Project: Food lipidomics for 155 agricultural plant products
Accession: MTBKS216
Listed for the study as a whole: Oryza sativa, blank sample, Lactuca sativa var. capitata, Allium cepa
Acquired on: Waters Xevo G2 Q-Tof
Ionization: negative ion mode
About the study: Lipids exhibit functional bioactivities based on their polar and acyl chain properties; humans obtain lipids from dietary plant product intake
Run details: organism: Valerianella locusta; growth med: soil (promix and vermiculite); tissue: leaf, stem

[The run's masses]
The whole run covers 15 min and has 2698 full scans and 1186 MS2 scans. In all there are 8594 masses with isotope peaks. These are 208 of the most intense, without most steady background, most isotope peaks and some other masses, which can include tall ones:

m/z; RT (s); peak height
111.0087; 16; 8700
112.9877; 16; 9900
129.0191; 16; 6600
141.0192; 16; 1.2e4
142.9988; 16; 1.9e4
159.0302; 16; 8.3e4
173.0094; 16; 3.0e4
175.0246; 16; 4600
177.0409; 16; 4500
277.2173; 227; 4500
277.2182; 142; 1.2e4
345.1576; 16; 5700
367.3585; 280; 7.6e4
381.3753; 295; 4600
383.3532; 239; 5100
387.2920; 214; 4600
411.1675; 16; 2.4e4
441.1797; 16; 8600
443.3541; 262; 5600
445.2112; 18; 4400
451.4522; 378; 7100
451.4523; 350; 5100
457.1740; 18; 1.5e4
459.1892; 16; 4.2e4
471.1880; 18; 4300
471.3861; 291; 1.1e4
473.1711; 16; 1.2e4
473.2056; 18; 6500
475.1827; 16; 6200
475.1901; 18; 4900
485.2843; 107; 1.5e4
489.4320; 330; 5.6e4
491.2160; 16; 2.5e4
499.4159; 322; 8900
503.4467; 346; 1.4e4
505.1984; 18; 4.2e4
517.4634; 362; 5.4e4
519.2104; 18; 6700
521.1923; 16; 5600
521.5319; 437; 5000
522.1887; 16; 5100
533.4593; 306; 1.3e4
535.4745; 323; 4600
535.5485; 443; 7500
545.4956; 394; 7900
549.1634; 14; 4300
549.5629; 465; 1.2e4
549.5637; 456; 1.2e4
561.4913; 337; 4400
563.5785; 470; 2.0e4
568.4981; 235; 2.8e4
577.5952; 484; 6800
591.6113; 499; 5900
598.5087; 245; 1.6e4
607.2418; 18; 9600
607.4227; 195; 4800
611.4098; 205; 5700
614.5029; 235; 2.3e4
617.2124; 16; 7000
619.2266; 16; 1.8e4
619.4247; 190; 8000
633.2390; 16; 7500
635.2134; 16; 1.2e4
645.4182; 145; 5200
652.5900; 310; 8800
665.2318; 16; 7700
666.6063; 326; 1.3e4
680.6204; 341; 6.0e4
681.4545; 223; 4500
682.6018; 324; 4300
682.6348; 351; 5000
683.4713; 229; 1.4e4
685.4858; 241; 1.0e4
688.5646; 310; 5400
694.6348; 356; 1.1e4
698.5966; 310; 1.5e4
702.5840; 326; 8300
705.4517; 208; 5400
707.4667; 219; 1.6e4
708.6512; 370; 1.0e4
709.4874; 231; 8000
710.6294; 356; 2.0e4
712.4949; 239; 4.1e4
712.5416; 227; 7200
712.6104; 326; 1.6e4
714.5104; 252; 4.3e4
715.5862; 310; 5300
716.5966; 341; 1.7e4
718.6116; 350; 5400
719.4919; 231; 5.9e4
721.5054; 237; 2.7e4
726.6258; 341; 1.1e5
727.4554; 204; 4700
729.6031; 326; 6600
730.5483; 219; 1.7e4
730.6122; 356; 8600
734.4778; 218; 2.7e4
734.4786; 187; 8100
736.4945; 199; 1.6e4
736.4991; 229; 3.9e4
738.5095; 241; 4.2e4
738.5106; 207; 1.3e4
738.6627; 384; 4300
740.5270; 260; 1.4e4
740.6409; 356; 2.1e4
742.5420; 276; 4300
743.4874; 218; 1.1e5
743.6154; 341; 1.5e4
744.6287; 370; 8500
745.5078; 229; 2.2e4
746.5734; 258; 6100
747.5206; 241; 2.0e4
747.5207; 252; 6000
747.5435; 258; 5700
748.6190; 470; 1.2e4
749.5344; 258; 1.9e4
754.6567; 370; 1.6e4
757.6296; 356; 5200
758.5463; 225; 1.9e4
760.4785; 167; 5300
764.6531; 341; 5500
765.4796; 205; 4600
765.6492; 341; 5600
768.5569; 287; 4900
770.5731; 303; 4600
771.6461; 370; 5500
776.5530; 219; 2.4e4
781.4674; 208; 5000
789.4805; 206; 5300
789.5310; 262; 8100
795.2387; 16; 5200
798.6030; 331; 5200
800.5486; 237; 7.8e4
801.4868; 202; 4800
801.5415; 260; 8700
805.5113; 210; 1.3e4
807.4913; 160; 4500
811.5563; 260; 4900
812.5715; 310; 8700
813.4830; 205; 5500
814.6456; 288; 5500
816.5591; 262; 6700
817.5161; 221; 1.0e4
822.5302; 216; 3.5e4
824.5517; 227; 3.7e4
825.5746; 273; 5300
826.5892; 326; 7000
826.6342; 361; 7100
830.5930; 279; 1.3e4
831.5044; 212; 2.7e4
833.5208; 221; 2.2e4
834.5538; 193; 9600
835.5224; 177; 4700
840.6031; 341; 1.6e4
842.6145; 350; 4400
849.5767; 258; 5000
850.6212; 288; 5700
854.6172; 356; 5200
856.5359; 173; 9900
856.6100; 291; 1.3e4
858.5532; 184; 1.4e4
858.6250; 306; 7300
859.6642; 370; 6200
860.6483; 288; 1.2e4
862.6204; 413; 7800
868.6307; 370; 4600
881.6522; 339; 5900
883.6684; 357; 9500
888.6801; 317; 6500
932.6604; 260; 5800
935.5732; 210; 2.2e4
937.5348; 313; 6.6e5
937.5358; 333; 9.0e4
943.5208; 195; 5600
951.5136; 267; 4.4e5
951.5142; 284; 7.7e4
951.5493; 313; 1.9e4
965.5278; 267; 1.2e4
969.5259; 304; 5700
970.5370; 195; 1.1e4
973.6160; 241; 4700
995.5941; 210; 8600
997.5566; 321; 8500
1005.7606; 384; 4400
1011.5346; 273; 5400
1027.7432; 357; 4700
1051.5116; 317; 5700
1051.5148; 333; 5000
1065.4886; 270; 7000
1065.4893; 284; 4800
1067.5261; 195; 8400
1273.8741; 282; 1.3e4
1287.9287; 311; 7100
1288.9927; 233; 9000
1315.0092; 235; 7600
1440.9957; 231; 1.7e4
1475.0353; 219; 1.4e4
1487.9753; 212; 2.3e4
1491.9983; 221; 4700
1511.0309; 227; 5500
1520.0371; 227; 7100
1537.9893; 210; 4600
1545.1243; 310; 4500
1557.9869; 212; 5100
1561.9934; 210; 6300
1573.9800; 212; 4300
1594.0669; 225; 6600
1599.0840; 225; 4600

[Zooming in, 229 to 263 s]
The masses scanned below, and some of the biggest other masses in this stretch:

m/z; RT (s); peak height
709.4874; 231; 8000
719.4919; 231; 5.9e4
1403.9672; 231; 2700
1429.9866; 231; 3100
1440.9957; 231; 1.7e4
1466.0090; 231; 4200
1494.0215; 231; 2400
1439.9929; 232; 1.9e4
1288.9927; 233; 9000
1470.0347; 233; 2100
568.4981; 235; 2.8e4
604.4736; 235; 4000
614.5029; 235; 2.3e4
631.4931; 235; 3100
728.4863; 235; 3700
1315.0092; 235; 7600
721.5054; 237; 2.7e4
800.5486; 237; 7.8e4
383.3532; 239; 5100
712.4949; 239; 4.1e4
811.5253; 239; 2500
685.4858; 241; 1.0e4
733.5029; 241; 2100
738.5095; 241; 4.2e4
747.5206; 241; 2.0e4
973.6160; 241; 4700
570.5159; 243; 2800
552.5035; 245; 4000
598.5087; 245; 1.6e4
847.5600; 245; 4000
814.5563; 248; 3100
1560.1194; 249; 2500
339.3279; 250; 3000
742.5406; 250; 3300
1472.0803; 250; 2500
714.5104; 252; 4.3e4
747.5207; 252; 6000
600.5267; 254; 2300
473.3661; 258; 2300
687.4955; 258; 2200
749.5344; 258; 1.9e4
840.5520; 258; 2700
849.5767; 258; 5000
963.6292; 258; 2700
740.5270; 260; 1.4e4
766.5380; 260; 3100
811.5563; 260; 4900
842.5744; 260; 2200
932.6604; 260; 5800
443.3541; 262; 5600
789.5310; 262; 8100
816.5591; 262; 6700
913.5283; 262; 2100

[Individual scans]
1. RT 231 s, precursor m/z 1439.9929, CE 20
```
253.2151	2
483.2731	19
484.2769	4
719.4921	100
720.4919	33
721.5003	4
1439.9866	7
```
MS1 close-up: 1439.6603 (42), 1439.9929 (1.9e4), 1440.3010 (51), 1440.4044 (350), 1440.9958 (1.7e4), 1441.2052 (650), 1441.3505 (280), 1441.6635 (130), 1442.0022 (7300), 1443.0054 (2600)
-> Best ion formula, uncertain: C76H145O20P2-. This ion alone may not settle the call. Much of the strong signal is not assigned to this ion.

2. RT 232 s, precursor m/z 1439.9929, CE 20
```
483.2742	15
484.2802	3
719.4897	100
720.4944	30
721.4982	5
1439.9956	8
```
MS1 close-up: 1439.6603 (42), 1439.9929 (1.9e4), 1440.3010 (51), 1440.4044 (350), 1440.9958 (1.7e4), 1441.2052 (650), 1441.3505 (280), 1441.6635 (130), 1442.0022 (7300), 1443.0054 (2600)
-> Best ion formula, uncertain: C76H145O20P2-. This ion alone may not settle the call. Much of the strong signal is not assigned to this ion.

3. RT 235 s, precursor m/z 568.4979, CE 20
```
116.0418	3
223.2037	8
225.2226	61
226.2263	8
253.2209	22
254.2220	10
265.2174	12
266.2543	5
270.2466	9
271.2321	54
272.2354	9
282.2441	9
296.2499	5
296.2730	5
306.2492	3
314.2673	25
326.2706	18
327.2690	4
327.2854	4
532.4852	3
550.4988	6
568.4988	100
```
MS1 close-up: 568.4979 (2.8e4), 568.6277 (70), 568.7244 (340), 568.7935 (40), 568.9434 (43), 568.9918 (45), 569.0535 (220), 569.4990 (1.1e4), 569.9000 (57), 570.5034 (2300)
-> The ion is C34H66NO5-. (p = 0.99). Likely class: Sphingolipids.
Peak assignments: 225.2226: C15H29O- | 265.2174: C17H29O2- | 270.2466: C16H32NO2- | 282.2441: C17H32NO2- | 314.2673: C18H36NO3- | 326.2706: C19H36NO3- | 568.4988: precursor

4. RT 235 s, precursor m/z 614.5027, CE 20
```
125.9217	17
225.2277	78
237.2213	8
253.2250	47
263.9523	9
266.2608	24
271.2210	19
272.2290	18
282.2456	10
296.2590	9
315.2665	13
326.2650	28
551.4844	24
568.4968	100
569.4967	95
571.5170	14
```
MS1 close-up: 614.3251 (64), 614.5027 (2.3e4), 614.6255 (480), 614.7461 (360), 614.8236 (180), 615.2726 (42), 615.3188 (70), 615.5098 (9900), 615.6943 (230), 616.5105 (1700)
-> Appears at about the same time as scan 3, and the two masses fit one molecule, C34H67NO5, as [M-H]- there and [M+HCOO]- here. The ion is then C35H68NO7-.
Peak assignments: 237.2213: C16H29O- | 282.2456: C17H32NO2- | 296.2590: C18H34NO2- | 315.2665: C22H35O- | 568.4968: C34H66NO5- (loss of CH2O2)

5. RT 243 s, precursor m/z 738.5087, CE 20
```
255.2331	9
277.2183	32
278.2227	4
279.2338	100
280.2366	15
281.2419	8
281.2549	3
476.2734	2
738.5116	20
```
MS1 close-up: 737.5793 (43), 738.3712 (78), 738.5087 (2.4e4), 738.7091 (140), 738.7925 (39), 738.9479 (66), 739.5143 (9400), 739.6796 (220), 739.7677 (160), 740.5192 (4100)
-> Level 3: PE 18:2_18:2 | C41H74NO8P | [M-H]-. Chain lengths come from the fragments; sn-positions and double-bond positions are open.
Peak assignments: 255.2331: C16H31O2- | 277.2183: C18H29O2- | 279.2338: C18H31O2- | 738.5116: precursor

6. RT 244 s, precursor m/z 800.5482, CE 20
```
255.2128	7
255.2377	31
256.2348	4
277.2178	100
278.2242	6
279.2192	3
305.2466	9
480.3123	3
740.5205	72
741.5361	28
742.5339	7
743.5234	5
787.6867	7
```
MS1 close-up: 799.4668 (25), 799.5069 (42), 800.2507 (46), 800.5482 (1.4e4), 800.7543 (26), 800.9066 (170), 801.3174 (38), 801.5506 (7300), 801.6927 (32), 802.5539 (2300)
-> Likely formula C42H78NO8P ([M+HCOO]-, ion C43H79NO10P-). (p = 0.99). Likely class: Glycerophospholipids.
Peak assignments: 255.2128: C19H27- | 277.2178: C18H29O2- | 305.2466: C20H33O2- | 740.5205: C41H75NO8P- (loss of C2H4O2) | 742.5339: C41H77NO8P- (loss of C2H2O2) | 743.5234: C41H76O9P- (loss of C2H3NO)

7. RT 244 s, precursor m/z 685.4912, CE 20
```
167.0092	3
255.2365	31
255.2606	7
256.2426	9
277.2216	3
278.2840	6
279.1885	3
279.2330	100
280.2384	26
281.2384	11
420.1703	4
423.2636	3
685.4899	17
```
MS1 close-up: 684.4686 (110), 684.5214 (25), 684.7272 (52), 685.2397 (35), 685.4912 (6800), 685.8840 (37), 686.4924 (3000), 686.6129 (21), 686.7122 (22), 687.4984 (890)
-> Likely formula C38H71O8P ([M-H]-, ion C38H70O8P-). (p = 0.97). Likely class: Glycerophospholipids.
Candidates for C38H71O8P [M-H]-, with the chance of each: 0.13 CCCCCC=CCC=CCCCCCCCC(=O)OCC(COP(=O)(O)OC)OC(=O)CCCCCCCCCCCCCCC (in silico) | 0.11 CCCCCCC=CCCCCCCCC(=O)OCC(COP(=O)(O)OC)OC(=O)CCCCCCCC=CCCCCCCCC | 0.04 CCCCCCCC=CCCCCCCCC(=O)OCC(COP(=O)(O)OC)OC(=O)CCCCCCCC=CCCCCCCC | 0.72 not listed
Peak assignments: 279.2330: C18H31O2- | 685.4899: precursor

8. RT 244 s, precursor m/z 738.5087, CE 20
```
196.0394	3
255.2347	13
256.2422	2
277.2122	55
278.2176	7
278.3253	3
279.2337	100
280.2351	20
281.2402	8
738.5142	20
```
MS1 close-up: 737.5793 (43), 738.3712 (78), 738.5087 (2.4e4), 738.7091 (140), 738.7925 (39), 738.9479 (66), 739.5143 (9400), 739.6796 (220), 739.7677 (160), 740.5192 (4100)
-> Level 3: PE 18:2_18:2 | C41H74NO8P | [M-H]-.
Peak assignments: 255.2347: C16H31O2- | 279.2337: C18H31O2- | 738.5142: precursor

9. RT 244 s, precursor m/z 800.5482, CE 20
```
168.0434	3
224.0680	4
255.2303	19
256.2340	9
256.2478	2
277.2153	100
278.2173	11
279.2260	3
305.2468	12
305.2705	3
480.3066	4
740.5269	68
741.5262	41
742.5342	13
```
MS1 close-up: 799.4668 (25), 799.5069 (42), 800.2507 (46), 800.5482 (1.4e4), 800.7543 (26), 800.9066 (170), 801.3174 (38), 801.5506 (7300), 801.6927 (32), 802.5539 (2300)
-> [M+HCOO]- of PC 16:0_18:3, C42H78NO8P (rule-based lipid annotation).
Peak assignments: 255.2303: C16H31O2- | 277.2153: C18H29O2- | 305.2468: C20H33O2- | 480.3066: C23H47NO7P- | 740.5269: C41H75NO8P- (loss of C2H4O2)

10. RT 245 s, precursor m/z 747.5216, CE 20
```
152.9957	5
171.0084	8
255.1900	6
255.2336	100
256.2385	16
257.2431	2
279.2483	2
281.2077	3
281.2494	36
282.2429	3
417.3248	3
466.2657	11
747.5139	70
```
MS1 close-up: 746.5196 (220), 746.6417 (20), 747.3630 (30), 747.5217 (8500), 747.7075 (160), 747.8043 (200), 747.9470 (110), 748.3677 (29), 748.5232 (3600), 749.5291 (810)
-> Fragments are those of a phosphatidylglycerol (or its isomer BMP). Mass fits PG 16:0_18:1, C40H77O10P, as [M-H]-. Double-bond positions are not determined.
Peak assignments: 152.9957: C3H6O5P- | 255.2336: C16H31O2- | 281.2494: C18H33O2- | 747.5139: precursor

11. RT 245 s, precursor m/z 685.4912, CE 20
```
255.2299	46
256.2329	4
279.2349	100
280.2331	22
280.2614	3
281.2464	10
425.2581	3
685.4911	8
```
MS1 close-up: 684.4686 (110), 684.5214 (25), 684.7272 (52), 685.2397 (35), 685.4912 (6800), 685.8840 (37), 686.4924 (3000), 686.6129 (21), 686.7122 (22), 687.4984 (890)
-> Likely formula C38H71O8P ([M-H]-, ion C38H70O8P-). (p = 1.00).
Candidates for C38H71O8P [M-H]-, with the chance of each: 0.13 CCCCCC=CCC=CCCCCCCCC(=O)OCC(COP(=O)(O)OC)OC(=O)CCCCCCCCCCCCCCC (in silico) | 0.11 CCCCCCC=CCCCCCCCC(=O)OCC(COP(=O)(O)OC)OC(=O)CCCCCCCC=CCCCCCCCC | 0.04 CCCCCCCC=CCCCCCCCC(=O)OCC(COP(=O)(O)OC)OC(=O)CCCCCCCC=CCCCCCCC | 0.72 not listed
Peak assignments: 279.2349: C18H31O2- | 281.2464: C18H33O2-

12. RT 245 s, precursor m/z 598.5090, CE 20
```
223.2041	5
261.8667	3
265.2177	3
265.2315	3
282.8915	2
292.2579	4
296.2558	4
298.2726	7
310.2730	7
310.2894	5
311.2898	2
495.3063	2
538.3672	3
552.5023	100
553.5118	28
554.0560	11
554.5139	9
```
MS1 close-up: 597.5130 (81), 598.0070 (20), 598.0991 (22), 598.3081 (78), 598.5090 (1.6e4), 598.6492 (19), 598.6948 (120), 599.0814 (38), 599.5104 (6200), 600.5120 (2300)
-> The ion is C35H68NO6-. (p = 1.00).
Peak assignments: 298.2726: C18H36NO2- | 310.2730: C19H36NO2- | 552.5023: C34H66NO4- (loss of CH2O2)

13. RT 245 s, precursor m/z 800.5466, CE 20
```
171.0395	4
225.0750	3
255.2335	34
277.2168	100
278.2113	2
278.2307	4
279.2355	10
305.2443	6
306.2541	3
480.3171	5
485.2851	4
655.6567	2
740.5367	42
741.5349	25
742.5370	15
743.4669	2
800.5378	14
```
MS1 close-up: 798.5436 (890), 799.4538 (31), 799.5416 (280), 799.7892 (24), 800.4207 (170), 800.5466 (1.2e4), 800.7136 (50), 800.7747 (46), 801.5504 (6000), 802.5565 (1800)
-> Likely formula C42H78NO8P ([M+HCOO]-, ion C43H79NO10P-). (p = 0.97).
Peak assignments: 255.2335: C16H31O2- | 277.2168: C18H29O2- | 279.2355: C18H31O2- | 485.2851: C22H46O9P- | 742.5370: C41H77NO8P- (loss of C2H2O2) | 800.5378: precursor

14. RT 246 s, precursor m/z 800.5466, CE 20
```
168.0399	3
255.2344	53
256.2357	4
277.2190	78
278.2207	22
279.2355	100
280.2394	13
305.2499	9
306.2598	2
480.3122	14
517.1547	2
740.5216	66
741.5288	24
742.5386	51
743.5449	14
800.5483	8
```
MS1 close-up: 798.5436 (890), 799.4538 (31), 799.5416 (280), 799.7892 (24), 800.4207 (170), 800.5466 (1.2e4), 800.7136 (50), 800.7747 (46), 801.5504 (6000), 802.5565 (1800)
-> Fragments are those of a phosphatidylcholine. Mass fits PC 16:0_18:3, C42H78NO8P, as [M+HCOO]-.
Peak assignments: 255.2344: C16H31O2- | 277.2190: C18H29O2- | 279.2355: C18H31O2- | 305.2499: C20H33O2- | 480.3122: C23H47NO7P- | 740.5216: C41H75NO8P- (loss of C2H4O2) | 742.5386: C41H77NO8P- (loss of C2H2O2) | 800.5483: precursor

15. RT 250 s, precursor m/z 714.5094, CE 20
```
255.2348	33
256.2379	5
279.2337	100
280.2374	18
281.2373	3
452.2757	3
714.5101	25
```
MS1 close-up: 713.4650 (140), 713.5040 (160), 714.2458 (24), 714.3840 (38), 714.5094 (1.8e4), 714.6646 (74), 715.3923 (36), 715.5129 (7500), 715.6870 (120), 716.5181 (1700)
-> Likely formula C39H74NO8P ([M-H]-, ion C39H73NO8P-). (p = 1.00).
Peak assignments: 255.2348: C16H31O2- | 279.2337: C18H31O2- | 714.5101: precursor

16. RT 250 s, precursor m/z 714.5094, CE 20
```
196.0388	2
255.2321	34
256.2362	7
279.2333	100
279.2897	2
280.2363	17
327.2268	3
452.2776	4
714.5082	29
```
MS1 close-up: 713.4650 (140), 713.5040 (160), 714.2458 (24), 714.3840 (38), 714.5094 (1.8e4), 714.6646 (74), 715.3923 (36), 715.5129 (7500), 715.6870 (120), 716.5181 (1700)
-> [M-H]- of PE 16:0_18:2, C39H74NO8P (rule-based lipid annotation).
Peak assignments: 255.2321: C16H31O2- | 279.2333: C18H31O2- | 714.5082: precursor

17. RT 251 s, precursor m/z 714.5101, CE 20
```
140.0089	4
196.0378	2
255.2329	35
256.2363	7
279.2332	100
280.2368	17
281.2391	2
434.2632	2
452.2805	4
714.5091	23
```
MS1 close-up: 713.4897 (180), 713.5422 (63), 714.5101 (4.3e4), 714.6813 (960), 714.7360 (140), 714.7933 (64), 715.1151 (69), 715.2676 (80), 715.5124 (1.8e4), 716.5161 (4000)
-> PE 16:0_18:2, C39H74NO8P, [M-H]-; phosphatidylethanolamine by its class-specific fragments. Chain lengths come from the fragments; sn-positions and double-bond positions are open.
Peak assignments: 255.2329: C16H31O2- | 279.2332: C18H31O2- | 452.2805: C21H43NO7P- | 714.5091: precursor

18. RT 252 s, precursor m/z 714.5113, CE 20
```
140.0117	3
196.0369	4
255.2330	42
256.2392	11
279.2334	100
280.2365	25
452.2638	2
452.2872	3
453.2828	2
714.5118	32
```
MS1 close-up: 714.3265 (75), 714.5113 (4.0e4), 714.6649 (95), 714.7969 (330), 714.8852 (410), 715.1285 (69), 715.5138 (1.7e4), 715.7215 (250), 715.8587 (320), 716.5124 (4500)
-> phosphatidylethanolamine; PE 16:0_18:2; C39H74NO8P; [M-H]-.
Peak assignments: 196.0369: C5H11NO5P- | 255.2330: C16H31O2- | 279.2334: C18H31O2- | 714.5118: precursor

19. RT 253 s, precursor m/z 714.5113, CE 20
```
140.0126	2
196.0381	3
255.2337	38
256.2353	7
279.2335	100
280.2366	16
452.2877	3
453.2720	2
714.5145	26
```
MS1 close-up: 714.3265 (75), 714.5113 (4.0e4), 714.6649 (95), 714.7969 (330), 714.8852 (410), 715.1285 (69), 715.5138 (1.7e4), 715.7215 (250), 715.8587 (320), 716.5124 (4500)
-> Lipid: PE 16:0_18:2 (C39H74NO8P, [M-H]-). Double-bond positions are not determined.
Peak assignments: 255.2337: C16H31O2- | 279.2335: C18H31O2- | 714.5145: precursor

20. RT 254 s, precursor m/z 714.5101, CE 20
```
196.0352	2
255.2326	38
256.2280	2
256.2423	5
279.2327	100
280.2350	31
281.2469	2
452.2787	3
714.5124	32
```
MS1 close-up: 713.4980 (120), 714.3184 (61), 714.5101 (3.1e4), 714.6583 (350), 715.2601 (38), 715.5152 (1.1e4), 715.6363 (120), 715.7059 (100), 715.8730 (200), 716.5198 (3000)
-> [M-H]- of PE 16:0_18:2, C39H74NO8P (rule-based lipid annotation).
Peak assignments: 255.2326: C16H31O2- | 279.2327: C18H31O2- | 714.5124: precursor

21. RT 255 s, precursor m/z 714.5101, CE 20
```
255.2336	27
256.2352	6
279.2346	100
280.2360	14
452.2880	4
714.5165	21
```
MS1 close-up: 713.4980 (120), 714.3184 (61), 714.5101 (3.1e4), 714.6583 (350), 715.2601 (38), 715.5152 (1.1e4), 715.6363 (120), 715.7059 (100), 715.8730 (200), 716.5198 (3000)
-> phosphatidylethanolamine; PE 16:0_18:2; C39H74NO8P; [M-H]-. Chain lengths come from the fragments; sn-positions and double-bond positions are open.
Peak assignments: 255.2336: C16H31O2- | 279.2346: C18H31O2- | 714.5165: precursor

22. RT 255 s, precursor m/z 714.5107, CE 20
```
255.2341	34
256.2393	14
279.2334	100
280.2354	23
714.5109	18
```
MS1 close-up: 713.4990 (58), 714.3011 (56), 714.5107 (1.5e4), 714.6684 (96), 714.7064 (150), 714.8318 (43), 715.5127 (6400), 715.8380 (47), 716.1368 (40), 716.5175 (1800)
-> phosphatidylethanolamine; PE 16:0_18:2; C39H74NO8P; [M-H]-.
Peak assignments: 255.2341: C16H31O2- | 279.2334: C18H31O2- | 714.5109: precursor

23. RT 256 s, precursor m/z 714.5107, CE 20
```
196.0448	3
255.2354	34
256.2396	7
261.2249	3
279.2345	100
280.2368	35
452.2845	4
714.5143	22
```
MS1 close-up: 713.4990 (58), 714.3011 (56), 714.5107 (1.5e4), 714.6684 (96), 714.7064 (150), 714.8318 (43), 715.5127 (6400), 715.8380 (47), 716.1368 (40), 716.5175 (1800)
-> Level 3: PE 16:0_18:2 | C39H74NO8P | [M-H]-. Double-bond positions are not determined.
Peak assignments: 255.2354: C16H31O2- | 279.2345: C18H31O2- | 714.5143: precursor

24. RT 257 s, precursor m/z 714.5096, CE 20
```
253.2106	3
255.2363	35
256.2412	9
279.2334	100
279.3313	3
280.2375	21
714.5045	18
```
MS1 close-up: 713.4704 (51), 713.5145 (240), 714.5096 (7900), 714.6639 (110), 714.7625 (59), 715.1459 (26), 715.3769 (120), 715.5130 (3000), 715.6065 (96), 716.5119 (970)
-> Lipid: PE 16:0_18:2 (C39H74NO8P, [M-H]-). Chain lengths come from the fragments; sn-positions and double-bond positions are open.
Peak assignments: 255.2363: C16H31O2- | 279.2334: C18H31O2- | 714.5045: precursor

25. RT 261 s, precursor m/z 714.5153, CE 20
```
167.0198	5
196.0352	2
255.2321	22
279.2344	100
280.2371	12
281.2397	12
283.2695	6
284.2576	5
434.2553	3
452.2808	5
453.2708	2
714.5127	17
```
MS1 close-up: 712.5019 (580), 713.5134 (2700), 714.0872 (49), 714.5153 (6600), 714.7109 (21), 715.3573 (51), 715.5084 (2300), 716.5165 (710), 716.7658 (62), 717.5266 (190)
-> Likely formula C39H74NO8P ([M-H]-, ion C39H73NO8P-). (p = 0.97).
Peak assignments: 255.2321: C16H31O2- | 279.2344: C18H31O2- | 284.2576: C17H34NO2- | 452.2808: C21H43NO7P- | 714.5127: precursor

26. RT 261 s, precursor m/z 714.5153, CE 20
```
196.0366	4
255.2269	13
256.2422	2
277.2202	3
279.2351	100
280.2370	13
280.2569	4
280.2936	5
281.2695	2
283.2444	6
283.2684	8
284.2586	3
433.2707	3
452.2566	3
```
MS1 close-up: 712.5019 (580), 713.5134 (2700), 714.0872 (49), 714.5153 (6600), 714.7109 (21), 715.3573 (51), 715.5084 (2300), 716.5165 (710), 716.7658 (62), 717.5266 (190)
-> Likely formula C39H74NO8P ([M-H]-, ion C39H73NO8P-). (p = 0.97). Likely class: Glycerophospholipids.
Peak assignments: 279.2351: C18H31O2- | 283.2444: C21H31-

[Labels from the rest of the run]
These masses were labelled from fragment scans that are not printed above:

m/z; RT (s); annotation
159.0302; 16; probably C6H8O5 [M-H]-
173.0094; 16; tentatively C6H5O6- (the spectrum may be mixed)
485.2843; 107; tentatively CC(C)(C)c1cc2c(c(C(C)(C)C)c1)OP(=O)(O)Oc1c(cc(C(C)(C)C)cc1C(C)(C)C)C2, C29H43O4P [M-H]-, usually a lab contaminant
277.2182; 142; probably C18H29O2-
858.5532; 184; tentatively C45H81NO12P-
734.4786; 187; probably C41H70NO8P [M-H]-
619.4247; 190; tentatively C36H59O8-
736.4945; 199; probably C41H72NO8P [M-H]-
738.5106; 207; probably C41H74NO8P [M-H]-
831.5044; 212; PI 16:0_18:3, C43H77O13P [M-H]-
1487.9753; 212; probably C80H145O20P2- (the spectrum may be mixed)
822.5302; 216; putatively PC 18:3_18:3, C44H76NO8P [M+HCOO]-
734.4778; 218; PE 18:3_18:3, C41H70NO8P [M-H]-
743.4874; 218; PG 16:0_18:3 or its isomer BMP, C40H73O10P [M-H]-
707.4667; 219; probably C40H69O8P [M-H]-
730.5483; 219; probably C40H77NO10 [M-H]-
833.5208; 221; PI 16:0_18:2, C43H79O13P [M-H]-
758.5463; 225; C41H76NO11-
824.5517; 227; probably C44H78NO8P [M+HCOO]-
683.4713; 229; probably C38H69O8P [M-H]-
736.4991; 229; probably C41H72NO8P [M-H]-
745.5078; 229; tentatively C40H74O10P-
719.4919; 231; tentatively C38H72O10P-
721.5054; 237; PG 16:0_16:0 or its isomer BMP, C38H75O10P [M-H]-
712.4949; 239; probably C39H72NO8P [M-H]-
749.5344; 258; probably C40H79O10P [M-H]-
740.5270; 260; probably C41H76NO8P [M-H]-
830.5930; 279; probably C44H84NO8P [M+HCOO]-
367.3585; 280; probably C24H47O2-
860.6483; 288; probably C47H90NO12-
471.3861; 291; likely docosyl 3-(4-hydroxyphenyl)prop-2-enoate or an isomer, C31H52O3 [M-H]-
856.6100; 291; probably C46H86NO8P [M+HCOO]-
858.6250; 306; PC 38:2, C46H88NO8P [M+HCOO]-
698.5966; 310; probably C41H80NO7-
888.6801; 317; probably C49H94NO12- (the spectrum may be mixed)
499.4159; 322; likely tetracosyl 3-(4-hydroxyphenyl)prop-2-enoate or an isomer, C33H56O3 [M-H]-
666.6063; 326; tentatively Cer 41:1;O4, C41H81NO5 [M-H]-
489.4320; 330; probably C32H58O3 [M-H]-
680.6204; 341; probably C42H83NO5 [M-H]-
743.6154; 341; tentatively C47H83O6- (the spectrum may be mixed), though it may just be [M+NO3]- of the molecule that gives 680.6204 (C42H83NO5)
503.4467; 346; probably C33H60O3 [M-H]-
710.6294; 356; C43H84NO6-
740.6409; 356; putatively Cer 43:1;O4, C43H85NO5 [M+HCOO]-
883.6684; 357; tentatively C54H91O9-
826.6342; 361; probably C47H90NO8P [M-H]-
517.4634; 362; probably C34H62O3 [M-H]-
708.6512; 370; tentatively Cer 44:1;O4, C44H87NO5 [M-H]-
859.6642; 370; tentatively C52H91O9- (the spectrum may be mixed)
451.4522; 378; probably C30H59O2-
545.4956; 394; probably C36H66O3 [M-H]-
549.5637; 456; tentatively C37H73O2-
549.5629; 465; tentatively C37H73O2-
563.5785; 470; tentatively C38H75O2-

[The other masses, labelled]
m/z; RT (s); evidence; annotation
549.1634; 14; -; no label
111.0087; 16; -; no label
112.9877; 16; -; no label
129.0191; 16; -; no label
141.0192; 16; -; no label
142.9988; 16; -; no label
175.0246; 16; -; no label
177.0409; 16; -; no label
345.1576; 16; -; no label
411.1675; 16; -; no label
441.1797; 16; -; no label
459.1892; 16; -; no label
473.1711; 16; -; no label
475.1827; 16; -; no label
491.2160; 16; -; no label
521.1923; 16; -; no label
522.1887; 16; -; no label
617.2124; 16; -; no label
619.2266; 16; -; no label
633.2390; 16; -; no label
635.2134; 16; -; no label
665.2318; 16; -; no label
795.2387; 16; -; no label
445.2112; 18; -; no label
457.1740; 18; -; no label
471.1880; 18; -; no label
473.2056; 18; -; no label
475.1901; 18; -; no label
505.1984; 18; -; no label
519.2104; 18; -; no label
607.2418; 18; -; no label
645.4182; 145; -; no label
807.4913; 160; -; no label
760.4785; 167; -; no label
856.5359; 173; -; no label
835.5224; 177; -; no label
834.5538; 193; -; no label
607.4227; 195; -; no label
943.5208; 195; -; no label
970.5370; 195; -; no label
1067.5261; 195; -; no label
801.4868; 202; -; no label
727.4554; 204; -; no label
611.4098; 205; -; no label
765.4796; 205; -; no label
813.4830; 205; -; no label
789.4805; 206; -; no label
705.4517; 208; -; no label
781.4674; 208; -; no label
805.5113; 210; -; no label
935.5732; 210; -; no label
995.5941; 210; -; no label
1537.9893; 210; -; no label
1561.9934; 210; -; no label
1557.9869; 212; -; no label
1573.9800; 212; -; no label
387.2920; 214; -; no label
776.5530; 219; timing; probably [M+HCOO]- of the molecule that gives 730.5483 (C40H77NO10)
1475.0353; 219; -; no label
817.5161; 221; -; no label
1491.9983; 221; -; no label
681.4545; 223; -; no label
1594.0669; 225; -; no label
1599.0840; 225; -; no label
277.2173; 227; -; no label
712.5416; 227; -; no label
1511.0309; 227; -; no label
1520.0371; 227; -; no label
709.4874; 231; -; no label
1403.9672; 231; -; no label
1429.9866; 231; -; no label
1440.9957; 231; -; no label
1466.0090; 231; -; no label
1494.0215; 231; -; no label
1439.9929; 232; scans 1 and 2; tentatively C76H145O20P2- (the spectrum may be mixed)
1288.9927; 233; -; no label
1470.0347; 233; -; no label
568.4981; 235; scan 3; C34H66NO5-, which with 614.5029, 604.4736 and 631.4931 fits [M-H]- of C34H67NO5
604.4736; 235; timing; probably [M+Cl]- of the molecule that gives 568.4981 (C34H67NO5)
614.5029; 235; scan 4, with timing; probably [M+HCOO]- of the molecule that gives 568.4981 (C34H67NO5)
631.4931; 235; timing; probably [M+NO3]- of the molecule that gives 568.4981 (C34H67NO5)
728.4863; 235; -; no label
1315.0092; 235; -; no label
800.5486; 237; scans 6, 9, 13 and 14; PC 16:0_18:3, C42H78NO8P [M+HCOO]-
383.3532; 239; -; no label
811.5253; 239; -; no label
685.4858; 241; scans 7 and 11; probably C38H71O8P [M-H]-
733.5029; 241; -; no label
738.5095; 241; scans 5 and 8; PE 18:2_18:2, C41H74NO8P [M-H]-
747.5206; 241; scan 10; PG 16:0_18:1 or its isomer BMP, C40H77O10P [M-H]-
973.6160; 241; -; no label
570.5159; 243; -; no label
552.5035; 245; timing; probably an in-source fragment of the molecule that gives 598.5087 (C35H68NO6-)
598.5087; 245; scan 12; C35H68NO6-
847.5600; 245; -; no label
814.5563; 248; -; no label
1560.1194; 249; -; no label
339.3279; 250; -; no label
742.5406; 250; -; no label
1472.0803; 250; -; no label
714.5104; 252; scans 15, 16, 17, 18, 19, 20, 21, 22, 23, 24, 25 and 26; PE 16:0_18:2, C39H74NO8P [M-H]-
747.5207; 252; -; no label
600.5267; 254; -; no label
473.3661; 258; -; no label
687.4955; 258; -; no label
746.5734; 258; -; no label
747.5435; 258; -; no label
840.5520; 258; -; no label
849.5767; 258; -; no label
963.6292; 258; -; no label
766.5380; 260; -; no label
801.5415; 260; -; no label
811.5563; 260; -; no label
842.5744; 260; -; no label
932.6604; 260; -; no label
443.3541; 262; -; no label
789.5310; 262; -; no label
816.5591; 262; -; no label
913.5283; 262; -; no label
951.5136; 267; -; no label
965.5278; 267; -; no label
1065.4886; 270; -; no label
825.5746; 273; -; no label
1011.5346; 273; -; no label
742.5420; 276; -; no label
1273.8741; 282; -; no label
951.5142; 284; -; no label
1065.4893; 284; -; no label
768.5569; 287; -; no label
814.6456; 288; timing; probably [M-H]- of the molecule that gives 860.6483 (C46H89NO10)
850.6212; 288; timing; probably [M+Cl]- of the molecule that gives 860.6483 (C46H89NO10)
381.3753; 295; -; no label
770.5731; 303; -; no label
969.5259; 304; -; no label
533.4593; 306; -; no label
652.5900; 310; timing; probably [M-H]- of the molecule that gives 698.5966 (C40H79NO5)
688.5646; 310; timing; probably [M+Cl]- of the molecule that gives 698.5966 (C40H79NO5)
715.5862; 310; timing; probably [M+NO3]- of the molecule that gives 698.5966 (C40H79NO5)
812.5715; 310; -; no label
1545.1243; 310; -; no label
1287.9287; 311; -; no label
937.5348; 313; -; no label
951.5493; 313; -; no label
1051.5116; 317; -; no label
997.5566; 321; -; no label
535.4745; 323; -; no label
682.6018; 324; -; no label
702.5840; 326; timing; probably [M+Cl]- of the molecule that gives 666.6063 (tentatively Cer 41:1;O4)
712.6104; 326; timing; probably [M+HCOO]- of the molecule that gives 666.6063 (tentatively Cer 41:1;O4)
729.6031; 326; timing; probably [M+NO3]- of the molecule that gives 666.6063 (tentatively Cer 41:1;O4)
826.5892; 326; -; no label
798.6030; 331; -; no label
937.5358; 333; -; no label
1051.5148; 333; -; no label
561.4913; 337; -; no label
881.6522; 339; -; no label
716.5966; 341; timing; probably [M+Cl]- of the molecule that gives 680.6204 (C42H83NO5)
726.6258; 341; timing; probably [M+HCOO]- of the molecule that gives 680.6204 (C42H83NO5)
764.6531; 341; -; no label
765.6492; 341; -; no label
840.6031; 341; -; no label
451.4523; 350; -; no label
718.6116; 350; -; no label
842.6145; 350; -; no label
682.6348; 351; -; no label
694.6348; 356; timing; probably [M-H]- of the molecule that gives 740.6409 (putatively Cer 43:1;O4)
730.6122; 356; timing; probably [M+Cl]- of the molecule that gives 740.6409 (putatively Cer 43:1;O4)
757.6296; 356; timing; probably [M+NO3]- of the molecule that gives 740.6409 (putatively Cer 43:1;O4)
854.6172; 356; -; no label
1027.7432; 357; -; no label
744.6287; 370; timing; probably [M+Cl]- of the molecule that gives 708.6512 (tentatively Cer 44:1;O4)
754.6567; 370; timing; probably [M+HCOO]- of the molecule that gives 708.6512 (tentatively Cer 44:1;O4)
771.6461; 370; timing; probably [M+NO3]- of the molecule that gives 708.6512 (tentatively Cer 44:1;O4)
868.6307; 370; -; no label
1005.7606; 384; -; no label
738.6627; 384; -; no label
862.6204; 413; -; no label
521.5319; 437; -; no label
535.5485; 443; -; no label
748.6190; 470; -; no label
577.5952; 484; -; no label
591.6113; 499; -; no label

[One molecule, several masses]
- At 219 s, 2 masses probably come from one molecule, C40H77NO10: 730.5483 [M-H]- and 776.5530 [M+HCOO]-.
- At 235 s, 4 masses probably come from one molecule, C34H67NO5: 568.4981 [M-H]-, 614.5029 [M+HCOO]-, 604.4736 [M+Cl]- and 631.4931 [M+NO3]-.
- At 288 s, 3 masses probably come from one molecule, C46H89NO10: 860.6483 [M+HCOO]-, 814.6456 [M-H]- and 850.6212 [M+Cl]-.
- At 310 s, 4 masses probably come from one molecule, C40H79NO5: 698.5966 [M+HCOO]-, 652.5900 [M-H]-, 688.5646 [M+Cl]- and 715.5862 [M+NO3]-.
- At 326 s, 4 masses probably come from one molecule, tentatively Cer 41:1;O4 (C41H81NO5): 666.6063 [M-H]-, 712.6104 [M+HCOO]-, 702.5840 [M+Cl]- and 729.6031 [M+NO3]-.
- At 341 s, 3 masses probably come from one molecule, C42H83NO5: 680.6204 [M-H]-, 726.6258 [M+HCOO]- and 716.5966 [M+Cl]-.
- At 356 s, 4 masses probably come from one molecule, putatively Cer 43:1;O4 (C43H85NO5): 740.6409 [M+HCOO]-, 694.6348 [M-H]-, 730.6122 [M+Cl]- and 757.6296 [M+NO3]-.
- At 370 s, 4 masses probably come from one molecule, tentatively Cer 44:1;O4 (C44H87NO5): 708.6512 [M-H]-, 754.6567 [M+HCOO]-, 744.6287 [M+Cl]- and 771.6461 [M+NO3]-.